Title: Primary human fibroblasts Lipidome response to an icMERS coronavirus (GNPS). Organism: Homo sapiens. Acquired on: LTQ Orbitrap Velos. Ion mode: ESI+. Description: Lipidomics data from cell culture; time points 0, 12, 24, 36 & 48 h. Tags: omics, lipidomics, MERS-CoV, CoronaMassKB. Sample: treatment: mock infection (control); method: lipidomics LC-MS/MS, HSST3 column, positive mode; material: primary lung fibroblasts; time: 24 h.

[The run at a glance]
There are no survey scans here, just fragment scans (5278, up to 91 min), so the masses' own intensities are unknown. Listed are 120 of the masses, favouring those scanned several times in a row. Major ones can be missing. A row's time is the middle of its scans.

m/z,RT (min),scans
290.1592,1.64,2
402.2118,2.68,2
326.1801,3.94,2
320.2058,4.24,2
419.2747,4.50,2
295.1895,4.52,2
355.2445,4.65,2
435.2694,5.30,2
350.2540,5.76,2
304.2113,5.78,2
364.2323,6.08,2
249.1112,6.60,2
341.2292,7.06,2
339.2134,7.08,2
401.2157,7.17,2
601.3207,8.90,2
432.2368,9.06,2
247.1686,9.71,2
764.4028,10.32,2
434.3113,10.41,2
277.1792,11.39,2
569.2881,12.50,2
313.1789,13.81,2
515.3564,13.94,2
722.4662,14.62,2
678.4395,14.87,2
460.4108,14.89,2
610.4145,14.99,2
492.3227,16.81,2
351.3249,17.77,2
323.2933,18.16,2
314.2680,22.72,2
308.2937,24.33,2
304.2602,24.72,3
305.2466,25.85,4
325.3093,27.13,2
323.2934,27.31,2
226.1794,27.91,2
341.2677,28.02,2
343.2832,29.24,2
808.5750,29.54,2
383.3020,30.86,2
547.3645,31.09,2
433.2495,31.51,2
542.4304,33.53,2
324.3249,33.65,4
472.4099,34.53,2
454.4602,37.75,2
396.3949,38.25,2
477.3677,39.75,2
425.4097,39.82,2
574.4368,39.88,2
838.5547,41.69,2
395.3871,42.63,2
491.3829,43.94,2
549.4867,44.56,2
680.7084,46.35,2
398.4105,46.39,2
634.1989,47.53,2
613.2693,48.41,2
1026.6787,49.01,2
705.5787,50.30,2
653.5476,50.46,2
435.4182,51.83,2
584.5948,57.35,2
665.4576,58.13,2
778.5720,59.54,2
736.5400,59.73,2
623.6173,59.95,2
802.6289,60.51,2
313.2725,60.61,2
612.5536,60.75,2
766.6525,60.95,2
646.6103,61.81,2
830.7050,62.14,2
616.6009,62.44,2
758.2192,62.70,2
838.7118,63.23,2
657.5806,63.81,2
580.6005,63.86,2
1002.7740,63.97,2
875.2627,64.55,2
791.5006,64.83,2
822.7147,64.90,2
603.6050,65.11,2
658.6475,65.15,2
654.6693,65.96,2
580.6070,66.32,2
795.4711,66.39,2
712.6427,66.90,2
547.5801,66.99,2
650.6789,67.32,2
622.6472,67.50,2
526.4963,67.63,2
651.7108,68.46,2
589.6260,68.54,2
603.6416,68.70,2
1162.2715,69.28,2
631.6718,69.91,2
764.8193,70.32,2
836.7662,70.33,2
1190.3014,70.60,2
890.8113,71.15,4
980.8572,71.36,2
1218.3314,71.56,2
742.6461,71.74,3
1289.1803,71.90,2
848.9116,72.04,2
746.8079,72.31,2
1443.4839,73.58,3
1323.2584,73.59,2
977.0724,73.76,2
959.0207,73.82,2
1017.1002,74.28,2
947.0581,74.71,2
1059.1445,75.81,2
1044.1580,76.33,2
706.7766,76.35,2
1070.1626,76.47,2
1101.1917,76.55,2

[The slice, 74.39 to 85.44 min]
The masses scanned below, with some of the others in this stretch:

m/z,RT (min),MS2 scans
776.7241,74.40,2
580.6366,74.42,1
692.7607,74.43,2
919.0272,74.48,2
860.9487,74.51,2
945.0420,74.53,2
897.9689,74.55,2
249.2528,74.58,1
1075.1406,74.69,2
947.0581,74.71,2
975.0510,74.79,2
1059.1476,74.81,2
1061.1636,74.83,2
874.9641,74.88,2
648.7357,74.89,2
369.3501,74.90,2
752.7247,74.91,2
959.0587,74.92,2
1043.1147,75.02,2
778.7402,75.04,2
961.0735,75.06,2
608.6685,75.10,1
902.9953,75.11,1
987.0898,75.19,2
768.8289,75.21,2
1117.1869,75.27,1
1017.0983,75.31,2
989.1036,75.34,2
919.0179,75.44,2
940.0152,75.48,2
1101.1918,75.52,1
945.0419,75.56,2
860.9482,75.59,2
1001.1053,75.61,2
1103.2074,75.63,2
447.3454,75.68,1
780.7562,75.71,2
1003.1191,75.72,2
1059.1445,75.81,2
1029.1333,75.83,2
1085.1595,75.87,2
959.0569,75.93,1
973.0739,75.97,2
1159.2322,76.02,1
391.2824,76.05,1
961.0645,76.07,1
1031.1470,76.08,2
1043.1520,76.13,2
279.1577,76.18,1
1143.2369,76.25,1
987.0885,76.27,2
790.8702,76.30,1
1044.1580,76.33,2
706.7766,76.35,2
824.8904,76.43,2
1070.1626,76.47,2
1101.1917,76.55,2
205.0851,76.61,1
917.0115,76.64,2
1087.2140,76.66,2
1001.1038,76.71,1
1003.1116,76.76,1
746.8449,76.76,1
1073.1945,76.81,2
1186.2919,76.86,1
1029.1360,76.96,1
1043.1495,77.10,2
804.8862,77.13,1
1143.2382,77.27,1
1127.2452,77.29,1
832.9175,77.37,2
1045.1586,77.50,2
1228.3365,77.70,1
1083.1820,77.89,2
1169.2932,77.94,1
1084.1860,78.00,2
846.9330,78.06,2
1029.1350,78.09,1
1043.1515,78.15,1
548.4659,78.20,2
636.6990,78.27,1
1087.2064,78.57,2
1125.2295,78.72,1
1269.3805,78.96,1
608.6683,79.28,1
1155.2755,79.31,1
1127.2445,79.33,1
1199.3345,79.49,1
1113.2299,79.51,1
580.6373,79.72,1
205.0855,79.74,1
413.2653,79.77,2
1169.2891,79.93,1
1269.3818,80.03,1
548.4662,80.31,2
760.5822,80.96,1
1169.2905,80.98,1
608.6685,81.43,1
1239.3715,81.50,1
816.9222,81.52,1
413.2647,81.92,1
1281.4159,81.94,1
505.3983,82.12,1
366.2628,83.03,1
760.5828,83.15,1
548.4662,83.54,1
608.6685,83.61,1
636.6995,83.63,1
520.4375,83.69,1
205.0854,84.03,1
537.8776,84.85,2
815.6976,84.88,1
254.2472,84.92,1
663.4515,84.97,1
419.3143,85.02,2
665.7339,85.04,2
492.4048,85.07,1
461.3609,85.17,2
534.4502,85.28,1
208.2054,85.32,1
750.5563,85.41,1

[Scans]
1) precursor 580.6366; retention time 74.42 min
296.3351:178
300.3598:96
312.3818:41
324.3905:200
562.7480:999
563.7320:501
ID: Likely inorganic or metal-containing ion. Estimated probability 0.80.

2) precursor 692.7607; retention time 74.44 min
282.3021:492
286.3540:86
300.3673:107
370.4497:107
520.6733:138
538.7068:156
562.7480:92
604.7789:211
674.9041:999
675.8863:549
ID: Likely inorganic or metal-containing ion. This scan alone may not settle the call. Estimated probability 0.78.

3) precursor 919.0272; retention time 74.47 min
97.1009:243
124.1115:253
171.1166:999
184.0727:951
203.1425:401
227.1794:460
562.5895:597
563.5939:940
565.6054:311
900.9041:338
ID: Fragments with one fitting formula: 171.1166 C13H15+, 124.1115 C8H14N+, 97.1009 C7H13+. No confident formula. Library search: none.

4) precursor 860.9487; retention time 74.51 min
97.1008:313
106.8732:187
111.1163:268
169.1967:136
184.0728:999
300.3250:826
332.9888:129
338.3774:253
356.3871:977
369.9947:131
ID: Fragments with one fitting formula: 111.1163 C8H15+, 97.1008 C7H13+. No confident formula. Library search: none.

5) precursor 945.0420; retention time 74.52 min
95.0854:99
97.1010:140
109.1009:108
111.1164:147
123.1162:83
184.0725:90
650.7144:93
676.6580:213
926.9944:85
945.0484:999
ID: Fragments with one fitting formula: 123.1162 C9H15+, 111.1164 C8H15+, 109.1009 C8H13+, 97.1010 C7H13+, 95.0854 C7H11+. No confident formula. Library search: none.

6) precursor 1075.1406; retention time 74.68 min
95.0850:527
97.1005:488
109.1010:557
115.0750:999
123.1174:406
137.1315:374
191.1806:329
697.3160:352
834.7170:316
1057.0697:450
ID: Fragments with one fitting formula: 137.1315 C10H17+, 109.1010 C8H13+, 97.1005 C7H13+, 95.0850 C7H11+. No confident formula. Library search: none.

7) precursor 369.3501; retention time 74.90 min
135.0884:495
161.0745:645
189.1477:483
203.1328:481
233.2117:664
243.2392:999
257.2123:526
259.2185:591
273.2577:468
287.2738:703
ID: The ion is C27H45+. This scan alone may not settle the call. Some main peaks are unassigned, so the spectrum may be mixed.

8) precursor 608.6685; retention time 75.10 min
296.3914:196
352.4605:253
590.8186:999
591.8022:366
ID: Likely inorganic or metal-containing ion. This scan alone may not settle the call. Estimated probability 0.78.

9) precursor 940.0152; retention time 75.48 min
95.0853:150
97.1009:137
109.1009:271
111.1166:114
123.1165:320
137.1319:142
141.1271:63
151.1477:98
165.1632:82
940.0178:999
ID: Fragments with one fitting formula: 165.1632 C12H21+, 151.1477 C11H19+, 141.1271 C9H17O+, 137.1319 C10H17+, 123.1165 C9H15+, 111.1166 C8H15+, 109.1009 C8H13+, 97.1009 C7H13+, 95.0853 C7H11+. No confident formula. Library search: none.

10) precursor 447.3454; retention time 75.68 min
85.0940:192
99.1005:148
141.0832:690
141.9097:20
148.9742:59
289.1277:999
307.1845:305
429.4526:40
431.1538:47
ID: Best ion formula, uncertain: C28H47O4+. Some main peaks are unassigned, so the spectrum may be mixed.

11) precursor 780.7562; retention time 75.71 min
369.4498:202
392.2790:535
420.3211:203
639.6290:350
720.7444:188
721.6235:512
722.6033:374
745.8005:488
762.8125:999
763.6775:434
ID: Best ion formula, uncertain: C53H98NO2+.

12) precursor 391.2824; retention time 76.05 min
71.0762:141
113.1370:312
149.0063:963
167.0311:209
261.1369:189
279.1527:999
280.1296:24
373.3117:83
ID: Best ion formula, uncertain: C24H39O4+. Some main peaks are unassigned, so the spectrum may be mixed.

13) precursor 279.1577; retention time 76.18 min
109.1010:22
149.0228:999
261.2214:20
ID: Tentatively Dibutyl phthalate, CCCCOC(=O)c1ccccc1C(=O)OCCCC or a related isomer (C16H22O4, [M+H]+). Estimated probability 0.52. Likely class: Benzene and substituted derivatives.
Peak assignments: m/z 149.0228 C8H5O3+

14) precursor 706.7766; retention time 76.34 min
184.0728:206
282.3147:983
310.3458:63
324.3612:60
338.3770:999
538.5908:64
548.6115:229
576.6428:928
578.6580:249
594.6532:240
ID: Best ion formula, uncertain: C48H100NO+. Estimated probability 0.67.
Peak assignments: m/z 282.3147 C19H40N+; m/z 310.3458 C21H44N+; m/z 324.3612 C22H46N+; m/z 338.3770 C23H48N+; m/z 538.5908 C36H76NO+; m/z 548.6115 C38H78N+; m/z 576.6428 C40H82N+; m/z 578.6580 C40H84N+; m/z 594.6532 C40H84NO+

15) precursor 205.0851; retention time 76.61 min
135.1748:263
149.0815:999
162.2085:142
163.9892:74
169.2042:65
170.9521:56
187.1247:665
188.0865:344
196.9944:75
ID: Best ion formula, uncertain: C12H13O3+. This scan alone may not settle the call. Some main peaks are unassigned, so the spectrum may be mixed.

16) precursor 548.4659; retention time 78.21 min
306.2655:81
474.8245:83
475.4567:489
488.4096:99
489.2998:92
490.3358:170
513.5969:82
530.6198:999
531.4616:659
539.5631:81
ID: Best ion formula, uncertain: C34H62NO4+.

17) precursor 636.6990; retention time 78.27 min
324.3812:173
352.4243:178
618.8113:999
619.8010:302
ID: Likely inorganic or metal-containing ion. Estimated probability 0.80.

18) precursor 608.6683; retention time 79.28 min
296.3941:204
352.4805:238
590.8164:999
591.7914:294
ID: Likely inorganic or metal-containing ion. This scan alone may not settle the call. Estimated probability 0.78.

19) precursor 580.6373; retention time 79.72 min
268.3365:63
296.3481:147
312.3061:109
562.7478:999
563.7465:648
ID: Likely inorganic or metal-containing ion. This scan alone may not settle the call. Estimated probability 0.78.

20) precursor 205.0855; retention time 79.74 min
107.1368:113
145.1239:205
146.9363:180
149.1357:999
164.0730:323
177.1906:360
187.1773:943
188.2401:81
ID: Best ion formula, uncertain: C12H13O3+. This scan alone may not settle the call. Some main peaks are unassigned, so the spectrum may be mixed.

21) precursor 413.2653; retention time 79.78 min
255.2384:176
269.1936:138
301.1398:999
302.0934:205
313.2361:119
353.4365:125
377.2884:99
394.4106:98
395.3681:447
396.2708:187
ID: Best ion formula, uncertain: C24H38NaO4+.

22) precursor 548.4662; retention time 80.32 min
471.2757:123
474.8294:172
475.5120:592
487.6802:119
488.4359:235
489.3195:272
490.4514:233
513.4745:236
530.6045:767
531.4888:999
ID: Best ion formula, uncertain: C34H62NO4+. This scan alone may not settle the call. Some main peaks are unassigned, so the spectrum may be mixed.

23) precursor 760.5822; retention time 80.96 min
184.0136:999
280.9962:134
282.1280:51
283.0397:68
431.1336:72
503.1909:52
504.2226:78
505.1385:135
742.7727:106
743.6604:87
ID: The ion is C42H83NO8P+. Estimated probability 0.97. Likely class: Glycerophospholipids.

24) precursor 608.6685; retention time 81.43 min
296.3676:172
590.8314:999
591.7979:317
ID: Best ion formula, uncertain: C41H86NO+.

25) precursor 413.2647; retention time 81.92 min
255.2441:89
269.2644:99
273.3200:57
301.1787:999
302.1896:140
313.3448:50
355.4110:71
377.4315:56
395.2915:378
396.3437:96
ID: Best ion formula, uncertain: C24H38NaO4+. Estimated probability 0.68. Likely class: Phenol esters.
Peak assignments: m/z 301.1787 C19H25O3+

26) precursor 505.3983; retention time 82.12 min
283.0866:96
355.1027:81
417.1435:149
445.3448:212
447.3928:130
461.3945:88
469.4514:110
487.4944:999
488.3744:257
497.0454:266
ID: Best ion formula, uncertain: C30H53N2O4+. Some main peaks are unassigned, so the spectrum may be mixed.

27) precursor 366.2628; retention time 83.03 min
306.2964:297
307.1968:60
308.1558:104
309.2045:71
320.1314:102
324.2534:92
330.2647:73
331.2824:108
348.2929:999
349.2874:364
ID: Best ion formula, uncertain: C21H36NO4+. Some main peaks are unassigned, so the spectrum may be mixed.

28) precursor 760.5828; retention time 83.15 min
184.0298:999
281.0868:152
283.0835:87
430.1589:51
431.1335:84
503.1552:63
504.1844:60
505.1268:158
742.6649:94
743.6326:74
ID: A weak lead: PC 34:1, C42H82NO8P, [M+H]+. Estimated probability 0.60.

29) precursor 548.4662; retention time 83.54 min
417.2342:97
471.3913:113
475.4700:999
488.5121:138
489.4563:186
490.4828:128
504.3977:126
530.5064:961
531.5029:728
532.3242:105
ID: Best ion formula, uncertain: C34H62NO4+. This scan alone may not settle the call. Some main peaks are unassigned, so the spectrum may be mixed.

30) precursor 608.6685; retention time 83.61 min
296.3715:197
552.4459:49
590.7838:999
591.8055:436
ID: Best ion formula, uncertain: C41H86NO+.

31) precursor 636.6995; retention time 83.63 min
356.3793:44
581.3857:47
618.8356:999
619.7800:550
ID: Best ion formula, uncertain: C43H90NO+.

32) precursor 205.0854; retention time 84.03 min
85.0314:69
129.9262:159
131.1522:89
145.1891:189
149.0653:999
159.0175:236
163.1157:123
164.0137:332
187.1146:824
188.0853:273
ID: Best ion formula, uncertain: C12H13O3+. This scan alone may not settle the call. Some main peaks are unassigned, so the spectrum may be mixed.

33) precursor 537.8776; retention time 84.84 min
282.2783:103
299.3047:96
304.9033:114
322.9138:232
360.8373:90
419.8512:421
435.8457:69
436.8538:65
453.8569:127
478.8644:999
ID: Likely inorganic or metal-containing ion. Estimated probability 0.80.

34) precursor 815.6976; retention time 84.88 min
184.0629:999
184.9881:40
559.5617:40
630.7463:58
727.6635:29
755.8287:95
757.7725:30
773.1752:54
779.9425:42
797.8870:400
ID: Best ion formula, uncertain: C47H96N2O6P+.

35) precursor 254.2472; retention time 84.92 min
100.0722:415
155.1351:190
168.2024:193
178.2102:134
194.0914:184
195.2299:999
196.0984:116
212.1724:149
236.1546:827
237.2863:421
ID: Best ion formula, uncertain: C16H32NO+. This scan alone may not settle the call. Some main peaks are unassigned, so the spectrum may be mixed.

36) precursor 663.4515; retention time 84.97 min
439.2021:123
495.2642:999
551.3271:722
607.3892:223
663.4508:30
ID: [M+H]+ of C42H63O4P; probably Tris(2,4-di-tert-butylphenyl)phosphate, CC(C)(C)c1ccc(OP(=O)(Oc2ccc(C(C)(C)C)cc2C(C)(C)C)Oc2ccc(C(C)(C)C)cc2C(C)(C)C)c(C(C)(C)C)c1 or a near isomer. Estimated probability 0.75. Likely class: Organic phosphoric acids and derivatives.
Peak assignments: m/z 439.2021 C26H32O4P+; m/z 495.2642 C30H40O4P+; m/z 551.3271 C34H48O4P+; m/z 607.3892 C38H56O4P+ loss of C4H8; m/z 663.4508 C42H64O4P+ (precursor)
Structure candidates for C42H63O4P [M+H]+, most likely first: Tris(2,4-di-tert-butylphenyl)phosphate, CC(C)(C)c1ccc(OP(=O)(Oc2ccc(C(C)(C)C)cc2C(C)(C)C)Oc2ccc(C(C)(C)C)cc2C(C)(C)C)c(C(C)(C)C)c1, p=0.49; tris(3,5-ditert-butylphenyl) phosphate, CC(C)(C)c1cc(OP(=O)(Oc2cc(C(C)(C)C)cc(C(C)(C)C)c2)Oc2cc(C(C)(C)C)cc(C(C)(C)C)c2)cc(C(C)(C)C)c1, p=0.04; none of these, p=0.47

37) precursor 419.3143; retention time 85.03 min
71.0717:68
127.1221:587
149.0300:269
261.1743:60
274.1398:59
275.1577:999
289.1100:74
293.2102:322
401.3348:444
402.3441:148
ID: Best ion formula, uncertain: C26H43O4+. This scan alone may not settle the call. Some main peaks are unassigned, so the spectrum may be mixed.

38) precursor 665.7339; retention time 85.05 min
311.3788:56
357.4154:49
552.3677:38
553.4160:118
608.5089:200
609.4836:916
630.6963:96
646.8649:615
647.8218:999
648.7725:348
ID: Likely inorganic or metal-containing ion. Estimated probability 0.80.

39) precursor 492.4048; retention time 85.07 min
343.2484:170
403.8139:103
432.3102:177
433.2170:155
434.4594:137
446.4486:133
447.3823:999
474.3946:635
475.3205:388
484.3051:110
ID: Neutral losses: H2O to 474.3946, CH3NO to 447.3823. No confident formula. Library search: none.

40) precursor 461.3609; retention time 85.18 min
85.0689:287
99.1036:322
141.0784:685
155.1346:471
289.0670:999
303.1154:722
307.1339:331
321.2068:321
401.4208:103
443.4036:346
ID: The ion is C29H49O4+. This scan alone may not settle the call. Some main peaks are unassigned, so the spectrum may be mixed.

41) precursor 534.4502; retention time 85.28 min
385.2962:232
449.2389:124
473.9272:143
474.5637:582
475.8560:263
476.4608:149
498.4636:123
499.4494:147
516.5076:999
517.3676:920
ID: Best ion formula, uncertain: C33H60NO4+. This scan alone may not settle the call.

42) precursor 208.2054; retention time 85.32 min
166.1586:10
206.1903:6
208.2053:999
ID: The ion is C14H26N+. Estimated probability 1.00.
Peak assignments: m/z 166.1586 C11H20N+ loss of C3H6; m/z 208.2053 C14H26N+ (precursor)

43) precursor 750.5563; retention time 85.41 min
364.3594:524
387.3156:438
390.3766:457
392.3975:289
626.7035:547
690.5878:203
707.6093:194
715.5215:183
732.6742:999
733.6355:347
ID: Neutral losses: H2O + NH3 to 715.5215. No confident formula. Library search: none.

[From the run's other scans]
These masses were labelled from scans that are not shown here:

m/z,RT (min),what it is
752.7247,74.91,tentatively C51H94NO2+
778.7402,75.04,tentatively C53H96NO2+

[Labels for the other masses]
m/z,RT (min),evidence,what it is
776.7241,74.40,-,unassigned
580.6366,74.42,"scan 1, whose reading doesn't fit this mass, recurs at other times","unassigned (perhaps background, or a peak's tail)"
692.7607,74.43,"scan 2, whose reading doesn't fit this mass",unassigned
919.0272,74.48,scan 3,unassigned
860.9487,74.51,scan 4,unassigned
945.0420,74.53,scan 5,unassigned
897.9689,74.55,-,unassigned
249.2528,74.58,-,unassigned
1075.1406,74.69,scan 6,unassigned
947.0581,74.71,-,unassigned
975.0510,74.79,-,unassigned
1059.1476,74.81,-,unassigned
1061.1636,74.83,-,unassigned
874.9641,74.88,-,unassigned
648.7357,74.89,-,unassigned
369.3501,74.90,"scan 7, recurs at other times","probably C27H45+ (the spectrum may be mixed) (perhaps background, or a peak's tail)"
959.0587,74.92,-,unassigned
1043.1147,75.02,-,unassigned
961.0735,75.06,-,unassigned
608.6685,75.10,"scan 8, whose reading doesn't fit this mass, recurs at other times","unassigned (perhaps background, or a peak's tail)"
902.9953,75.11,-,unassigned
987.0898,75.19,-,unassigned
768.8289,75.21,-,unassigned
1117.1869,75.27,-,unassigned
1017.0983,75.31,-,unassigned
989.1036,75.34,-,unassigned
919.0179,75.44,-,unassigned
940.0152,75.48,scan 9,unassigned
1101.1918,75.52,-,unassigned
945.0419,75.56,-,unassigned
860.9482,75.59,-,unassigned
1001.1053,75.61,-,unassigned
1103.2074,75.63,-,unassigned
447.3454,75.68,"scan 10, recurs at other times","tentatively C28H47O4+ (the spectrum may be mixed) (perhaps background, or a peak's tail)"
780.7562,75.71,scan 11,tentatively C53H98NO2+
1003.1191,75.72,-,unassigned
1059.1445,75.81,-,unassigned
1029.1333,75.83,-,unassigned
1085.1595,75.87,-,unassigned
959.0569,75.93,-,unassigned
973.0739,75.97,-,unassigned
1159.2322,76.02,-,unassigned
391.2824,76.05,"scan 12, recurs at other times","tentatively C24H39O4+ (the spectrum may be mixed) (perhaps background, or a peak's tail)"
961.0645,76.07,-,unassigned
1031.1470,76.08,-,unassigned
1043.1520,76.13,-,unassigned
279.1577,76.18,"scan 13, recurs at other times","tentatively Dibutyl phthalate or an isomer, C16H22O4 [M+H]+, usually a lab contaminant (perhaps background, or a peak's tail)"
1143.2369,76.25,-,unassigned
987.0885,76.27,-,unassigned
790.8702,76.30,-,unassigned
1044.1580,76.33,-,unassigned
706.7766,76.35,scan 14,tentatively C48H100NO+
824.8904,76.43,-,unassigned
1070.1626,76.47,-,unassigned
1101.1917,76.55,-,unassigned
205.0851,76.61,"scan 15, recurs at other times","tentatively C12H13O3+ (the spectrum may be mixed) (perhaps background, or a peak's tail)"
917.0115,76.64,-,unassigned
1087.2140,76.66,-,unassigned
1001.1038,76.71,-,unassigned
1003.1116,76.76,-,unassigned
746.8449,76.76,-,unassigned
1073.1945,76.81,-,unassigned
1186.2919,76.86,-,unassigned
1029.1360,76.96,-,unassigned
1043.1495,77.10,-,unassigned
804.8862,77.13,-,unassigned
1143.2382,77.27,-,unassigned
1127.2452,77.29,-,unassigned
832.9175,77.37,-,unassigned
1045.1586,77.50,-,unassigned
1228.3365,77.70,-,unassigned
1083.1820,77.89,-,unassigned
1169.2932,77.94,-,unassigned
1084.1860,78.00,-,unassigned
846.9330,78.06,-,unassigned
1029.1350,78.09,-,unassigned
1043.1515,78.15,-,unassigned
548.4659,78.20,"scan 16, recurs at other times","tentatively C34H62NO4+ (perhaps background, or a peak's tail)"
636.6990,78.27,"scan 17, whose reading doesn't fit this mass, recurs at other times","unassigned (perhaps background, or a peak's tail)"
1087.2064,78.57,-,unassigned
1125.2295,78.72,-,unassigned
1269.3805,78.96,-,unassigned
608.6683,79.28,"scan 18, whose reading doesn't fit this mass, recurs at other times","unassigned (perhaps background, or a peak's tail)"
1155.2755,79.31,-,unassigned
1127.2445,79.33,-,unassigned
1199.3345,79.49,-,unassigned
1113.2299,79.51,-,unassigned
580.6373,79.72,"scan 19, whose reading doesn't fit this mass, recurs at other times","unassigned (perhaps background, or a peak's tail)"
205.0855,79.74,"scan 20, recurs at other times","tentatively C12H13O3+ (the spectrum may be mixed) (perhaps background, or a peak's tail)"
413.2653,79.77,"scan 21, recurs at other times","tentatively C24H38NaO4+ (perhaps background, or a peak's tail)"
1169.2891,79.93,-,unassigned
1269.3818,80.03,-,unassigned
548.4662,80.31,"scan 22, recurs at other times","tentatively C34H62NO4+ (the spectrum may be mixed) (perhaps background, or a peak's tail)"
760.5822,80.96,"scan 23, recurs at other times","C42H83NO8P+ (perhaps background, or a peak's tail)"
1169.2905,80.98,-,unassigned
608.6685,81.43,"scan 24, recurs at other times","tentatively C41H86NO+ (perhaps background, or a peak's tail)"
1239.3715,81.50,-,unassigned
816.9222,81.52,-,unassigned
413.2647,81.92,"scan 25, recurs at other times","tentatively C24H38NaO4+ (perhaps background, or a peak's tail)"
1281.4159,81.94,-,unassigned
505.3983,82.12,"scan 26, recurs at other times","tentatively C30H53N2O4+ (the spectrum may be mixed) (perhaps background, or a peak's tail)"
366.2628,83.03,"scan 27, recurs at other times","tentatively C21H36NO4+ (the spectrum may be mixed) (perhaps background, or a peak's tail)"
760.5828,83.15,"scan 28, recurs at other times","tentatively PC 34:1, C42H82NO8P [M+H]+ (perhaps background, or a peak's tail)"
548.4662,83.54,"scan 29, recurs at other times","tentatively C34H62NO4+ (the spectrum may be mixed) (perhaps background, or a peak's tail)"
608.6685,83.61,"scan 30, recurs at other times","tentatively C41H86NO+ (perhaps background, or a peak's tail)"
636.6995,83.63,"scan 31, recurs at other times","tentatively C43H90NO+ (perhaps background, or a peak's tail)"
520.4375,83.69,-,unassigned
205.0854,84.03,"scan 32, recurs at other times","tentatively C12H13O3+ (the spectrum may be mixed) (perhaps background, or a peak's tail)"
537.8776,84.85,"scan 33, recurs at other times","probably an inorganic or metal-containing ion (perhaps background, or a peak's tail)"
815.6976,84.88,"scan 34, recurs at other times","tentatively C47H96N2O6P+ (perhaps background, or a peak's tail)"
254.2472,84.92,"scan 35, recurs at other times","tentatively C16H32NO+ (the spectrum may be mixed) (perhaps background, or a peak's tail)"
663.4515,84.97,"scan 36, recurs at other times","likely Tris(2,4-di-tert-butylphenyl)phosphate or an isomer, C42H63O4P [M+H]+, usually a lab contaminant (perhaps background, or a peak's tail)"
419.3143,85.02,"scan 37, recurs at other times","tentatively C26H43O4+ (the spectrum may be mixed) (perhaps background, or a peak's tail)"
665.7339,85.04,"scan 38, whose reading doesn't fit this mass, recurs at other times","unassigned (perhaps background, or a peak's tail)"
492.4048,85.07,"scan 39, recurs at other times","unassigned (perhaps background, or a peak's tail)"
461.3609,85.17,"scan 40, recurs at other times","probably C29H49O4+ (the spectrum may be mixed) (perhaps background, or a peak's tail)"
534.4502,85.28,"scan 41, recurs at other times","tentatively C33H60NO4+ (perhaps background, or a peak's tail)"
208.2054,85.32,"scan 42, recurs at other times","C14H26N+ (perhaps background, or a peak's tail)"
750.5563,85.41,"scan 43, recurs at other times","unassigned (perhaps background, or a peak's tail)"